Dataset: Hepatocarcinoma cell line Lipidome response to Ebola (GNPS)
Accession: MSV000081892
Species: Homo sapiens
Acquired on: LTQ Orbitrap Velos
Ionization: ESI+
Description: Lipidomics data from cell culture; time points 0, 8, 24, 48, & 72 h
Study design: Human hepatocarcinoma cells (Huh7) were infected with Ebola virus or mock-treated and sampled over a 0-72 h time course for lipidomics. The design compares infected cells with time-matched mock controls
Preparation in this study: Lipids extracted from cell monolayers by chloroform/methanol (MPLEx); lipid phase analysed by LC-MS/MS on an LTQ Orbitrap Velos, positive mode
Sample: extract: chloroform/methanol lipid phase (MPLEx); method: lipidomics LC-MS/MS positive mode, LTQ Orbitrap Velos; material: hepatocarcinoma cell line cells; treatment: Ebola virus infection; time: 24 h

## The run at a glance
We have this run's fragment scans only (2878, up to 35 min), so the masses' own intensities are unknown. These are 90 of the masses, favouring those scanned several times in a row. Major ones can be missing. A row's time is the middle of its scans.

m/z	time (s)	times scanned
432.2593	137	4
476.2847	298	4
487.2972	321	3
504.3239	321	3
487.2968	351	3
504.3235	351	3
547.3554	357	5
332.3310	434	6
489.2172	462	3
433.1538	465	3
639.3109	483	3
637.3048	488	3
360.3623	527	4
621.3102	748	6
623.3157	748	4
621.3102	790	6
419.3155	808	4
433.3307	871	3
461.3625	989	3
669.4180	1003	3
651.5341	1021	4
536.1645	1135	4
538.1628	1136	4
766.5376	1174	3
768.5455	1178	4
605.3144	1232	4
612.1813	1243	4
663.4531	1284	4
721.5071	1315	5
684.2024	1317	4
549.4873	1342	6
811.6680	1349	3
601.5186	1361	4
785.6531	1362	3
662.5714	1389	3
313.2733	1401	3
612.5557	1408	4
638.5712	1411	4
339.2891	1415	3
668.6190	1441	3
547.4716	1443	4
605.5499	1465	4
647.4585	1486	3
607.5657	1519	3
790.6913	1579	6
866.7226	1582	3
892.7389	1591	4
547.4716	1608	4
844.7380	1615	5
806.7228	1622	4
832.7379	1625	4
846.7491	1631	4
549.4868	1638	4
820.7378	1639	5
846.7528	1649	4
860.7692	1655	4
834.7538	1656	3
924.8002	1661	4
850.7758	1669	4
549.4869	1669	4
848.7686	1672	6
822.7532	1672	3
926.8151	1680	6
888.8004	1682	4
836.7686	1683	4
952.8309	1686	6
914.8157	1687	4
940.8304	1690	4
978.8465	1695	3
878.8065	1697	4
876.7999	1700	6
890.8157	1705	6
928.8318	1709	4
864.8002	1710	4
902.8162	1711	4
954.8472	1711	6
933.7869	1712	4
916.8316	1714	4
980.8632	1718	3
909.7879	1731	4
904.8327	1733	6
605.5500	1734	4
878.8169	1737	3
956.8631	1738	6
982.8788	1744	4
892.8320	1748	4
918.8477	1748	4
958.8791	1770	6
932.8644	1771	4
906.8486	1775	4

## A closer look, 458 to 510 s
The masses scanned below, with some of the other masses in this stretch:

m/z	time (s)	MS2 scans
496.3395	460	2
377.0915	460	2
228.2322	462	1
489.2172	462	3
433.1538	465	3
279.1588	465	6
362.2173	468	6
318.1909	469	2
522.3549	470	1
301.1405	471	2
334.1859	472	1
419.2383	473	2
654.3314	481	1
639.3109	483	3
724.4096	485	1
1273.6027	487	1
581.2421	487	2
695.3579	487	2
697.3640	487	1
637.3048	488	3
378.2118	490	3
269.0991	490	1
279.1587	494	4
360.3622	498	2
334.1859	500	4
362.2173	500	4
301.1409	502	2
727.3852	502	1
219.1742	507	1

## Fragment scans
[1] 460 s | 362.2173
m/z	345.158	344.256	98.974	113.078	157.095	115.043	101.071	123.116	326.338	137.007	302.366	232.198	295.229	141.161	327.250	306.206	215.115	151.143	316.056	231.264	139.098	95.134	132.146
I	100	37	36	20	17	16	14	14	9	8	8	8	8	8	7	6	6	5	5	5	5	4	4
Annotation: The ion is C17H32NO7+. A better scan would help confirm this. Much of the strong signal is not assigned to this ion.

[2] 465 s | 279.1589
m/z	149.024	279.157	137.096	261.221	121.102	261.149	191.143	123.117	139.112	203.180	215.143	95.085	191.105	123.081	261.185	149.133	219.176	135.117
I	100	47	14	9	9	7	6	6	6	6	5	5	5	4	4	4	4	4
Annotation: C16H23O4+; most likely C16H22O4 as [M+H]+. No structure assigned.
Candidates for C16H22O4 [M+H]+, with the chance of each:
  Dibutyl phthalate, CCCCOC(=O)c1ccccc1C(=O)OCCCC, p=20%
  Octyl hydrogen phthalate, CCCCCCCCOC(=O)c1ccccc1C(=O)O, p=5%
  none of these, p=75%

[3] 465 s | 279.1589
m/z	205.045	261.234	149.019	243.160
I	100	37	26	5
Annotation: The ion is C16H23O4+. A better scan would help confirm this. Much of the strong signal is not assigned to this ion.

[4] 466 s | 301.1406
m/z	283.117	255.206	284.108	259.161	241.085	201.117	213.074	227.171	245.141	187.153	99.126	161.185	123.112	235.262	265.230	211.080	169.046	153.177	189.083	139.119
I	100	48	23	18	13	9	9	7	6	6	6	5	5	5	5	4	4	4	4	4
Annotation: The ion is C16H22NaO4+. Another ion of the same compound would help confirm this. Much of the strong signal is not assigned to this ion.

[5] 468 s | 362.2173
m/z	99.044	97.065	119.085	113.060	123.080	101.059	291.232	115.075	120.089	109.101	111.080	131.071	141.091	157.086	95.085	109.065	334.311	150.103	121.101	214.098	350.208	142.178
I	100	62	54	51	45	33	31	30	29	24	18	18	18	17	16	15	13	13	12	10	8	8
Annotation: Best ion formula, uncertain: C17H32NO7+.

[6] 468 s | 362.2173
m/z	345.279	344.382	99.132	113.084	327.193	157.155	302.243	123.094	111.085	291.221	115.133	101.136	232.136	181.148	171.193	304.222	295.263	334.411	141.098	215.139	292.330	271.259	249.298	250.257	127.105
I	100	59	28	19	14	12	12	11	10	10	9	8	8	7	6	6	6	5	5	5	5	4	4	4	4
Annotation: The ion is C17H32NO7+. A better scan would help confirm this. Much of the strong signal is not assigned to this ion.

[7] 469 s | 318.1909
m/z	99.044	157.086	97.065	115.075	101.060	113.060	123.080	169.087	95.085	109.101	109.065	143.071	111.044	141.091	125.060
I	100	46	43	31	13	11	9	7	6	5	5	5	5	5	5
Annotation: C15H28NO6+; most likely C15H24O6 as [M+NH4]+. No structure assigned.
Candidates for C15H24O6 [M+NH4]+, with the chance of each:
  CC=COC1C(C2COC(C)(C)O2)OC2OC(C)(C)OC21, p=11%
  none of these, p=89%

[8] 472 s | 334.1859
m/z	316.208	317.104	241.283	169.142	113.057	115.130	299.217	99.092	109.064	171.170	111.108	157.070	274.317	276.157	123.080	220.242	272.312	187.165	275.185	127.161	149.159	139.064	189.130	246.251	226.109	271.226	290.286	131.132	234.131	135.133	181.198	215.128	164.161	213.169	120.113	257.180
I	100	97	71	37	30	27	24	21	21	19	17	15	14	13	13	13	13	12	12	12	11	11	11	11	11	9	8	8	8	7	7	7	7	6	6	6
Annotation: Small ions: 120.113 C4H14N3O+, 99.092 C5H11N2+.

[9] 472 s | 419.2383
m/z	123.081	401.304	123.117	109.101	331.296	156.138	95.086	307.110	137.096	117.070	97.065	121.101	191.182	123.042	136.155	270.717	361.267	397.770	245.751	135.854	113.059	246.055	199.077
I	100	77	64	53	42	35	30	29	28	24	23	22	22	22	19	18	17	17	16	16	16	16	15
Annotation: Small ions: 156.138 C9H18NO+, 123.117 C9H15+, 123.081 C8H11O+, 109.101 C8H13+, 95.086 C7H11+.

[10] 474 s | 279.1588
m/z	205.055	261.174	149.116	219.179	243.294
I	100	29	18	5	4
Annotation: The ion is C16H23O4+. A better scan would help confirm this. Much of the strong signal is not assigned to this ion.

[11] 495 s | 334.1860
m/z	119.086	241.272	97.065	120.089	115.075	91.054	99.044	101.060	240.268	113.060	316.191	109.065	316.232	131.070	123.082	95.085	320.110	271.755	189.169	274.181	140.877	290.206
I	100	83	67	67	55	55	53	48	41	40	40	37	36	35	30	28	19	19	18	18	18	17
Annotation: Best ion formula, uncertain: C15H28NO7+. This spectrum alone may not be enough to confirm it.

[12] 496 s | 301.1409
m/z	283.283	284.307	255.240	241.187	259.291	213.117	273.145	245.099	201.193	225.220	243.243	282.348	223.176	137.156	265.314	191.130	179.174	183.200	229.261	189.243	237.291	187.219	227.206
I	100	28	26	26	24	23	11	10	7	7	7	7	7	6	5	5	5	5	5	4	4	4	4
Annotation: The ion is C16H22NaO4+. Another ion of the same compound would help confirm this. Much of the strong signal is not assigned to this ion.

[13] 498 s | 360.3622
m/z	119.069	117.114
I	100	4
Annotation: Best ion formula, uncertain: C25H46N+. Much of the strong signal is not assigned to this ion.

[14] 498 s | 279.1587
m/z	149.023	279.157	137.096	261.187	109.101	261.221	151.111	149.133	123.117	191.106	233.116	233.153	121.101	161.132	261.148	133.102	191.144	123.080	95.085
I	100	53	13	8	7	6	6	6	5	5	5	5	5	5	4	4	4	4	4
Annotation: C16H23O4+; most likely C16H22O4 as [M+H]+. No structure assigned.
Candidates for C16H22O4 [M+H]+, with the chance of each:
  Dibutyl phthalate, CCCCOC(=O)c1ccccc1C(=O)OCCCC, p=16%
  none of these, p=84%

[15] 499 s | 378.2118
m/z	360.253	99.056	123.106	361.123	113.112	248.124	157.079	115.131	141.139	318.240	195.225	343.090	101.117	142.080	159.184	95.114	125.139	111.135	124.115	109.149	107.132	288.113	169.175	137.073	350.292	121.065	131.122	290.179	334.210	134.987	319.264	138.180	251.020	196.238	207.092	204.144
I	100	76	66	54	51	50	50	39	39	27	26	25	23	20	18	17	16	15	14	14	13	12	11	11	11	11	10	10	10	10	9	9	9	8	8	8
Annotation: Small ions: 141.139 C8H17N2+, 121.065 C8H9O+, 99.056 C4H7N2O+.

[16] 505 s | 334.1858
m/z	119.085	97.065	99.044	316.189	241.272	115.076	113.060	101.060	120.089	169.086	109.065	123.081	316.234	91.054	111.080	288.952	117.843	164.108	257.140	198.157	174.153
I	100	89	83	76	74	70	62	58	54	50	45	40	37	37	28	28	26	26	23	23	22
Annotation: Small ions: 119.085 C9H11+, 115.076 C6H11O2+, 113.060 C6H9O2+, 99.044 C5H7O2+, 97.065 C6H9O+. Candidate ion formulas, none certain: C15H28NO7+, score 0.50.

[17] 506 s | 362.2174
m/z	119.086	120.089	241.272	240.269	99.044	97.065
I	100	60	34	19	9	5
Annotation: Best ion formula, uncertain: C17H32NO7+. This spectrum alone may not be enough to confirm it.

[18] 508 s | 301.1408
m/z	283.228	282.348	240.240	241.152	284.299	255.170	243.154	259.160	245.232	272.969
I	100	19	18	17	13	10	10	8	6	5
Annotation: The ion is C16H22NaO4+. Another ion of the same compound would help confirm this. Much of the strong signal is not assigned to this ion.

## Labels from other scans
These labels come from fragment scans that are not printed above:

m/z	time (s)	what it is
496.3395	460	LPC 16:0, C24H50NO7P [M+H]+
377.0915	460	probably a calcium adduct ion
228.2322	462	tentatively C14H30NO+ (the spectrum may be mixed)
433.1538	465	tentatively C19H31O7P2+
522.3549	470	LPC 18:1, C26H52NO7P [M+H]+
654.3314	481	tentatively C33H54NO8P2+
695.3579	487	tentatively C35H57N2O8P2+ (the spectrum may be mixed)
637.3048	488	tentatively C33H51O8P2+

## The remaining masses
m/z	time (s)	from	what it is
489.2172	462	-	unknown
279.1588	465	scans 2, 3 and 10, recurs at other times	probably C16H22O4 [M+H]+ (perhaps background, or a peak's tail)
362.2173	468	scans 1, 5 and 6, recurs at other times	probably C17H32NO7+ (the spectrum may be mixed) (perhaps background, or a peak's tail)
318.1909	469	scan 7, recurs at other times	probably C15H24O6 [M+NH4]+ (perhaps background, or a peak's tail)
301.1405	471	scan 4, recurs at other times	probably C16H22NaO4+ (the spectrum may be mixed) (perhaps background, or a peak's tail)
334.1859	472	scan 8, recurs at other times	unknown (perhaps background, or a peak's tail)
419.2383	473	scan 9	unknown
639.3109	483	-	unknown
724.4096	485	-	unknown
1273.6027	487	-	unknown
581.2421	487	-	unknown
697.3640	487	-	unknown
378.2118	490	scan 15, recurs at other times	unknown (perhaps background, or a peak's tail)
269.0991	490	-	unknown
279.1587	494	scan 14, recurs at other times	probably C16H22O4 [M+H]+ (perhaps background, or a peak's tail)
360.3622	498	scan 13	tentatively C25H46N+ (the spectrum may be mixed)
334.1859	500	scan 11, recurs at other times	tentatively C15H28NO7+ (perhaps background, or a peak's tail)
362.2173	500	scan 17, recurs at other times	tentatively C17H32NO7+ (perhaps background, or a peak's tail)
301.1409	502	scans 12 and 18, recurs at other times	probably C16H22NaO4+ (the spectrum may be mixed) (perhaps background, or a peak's tail)
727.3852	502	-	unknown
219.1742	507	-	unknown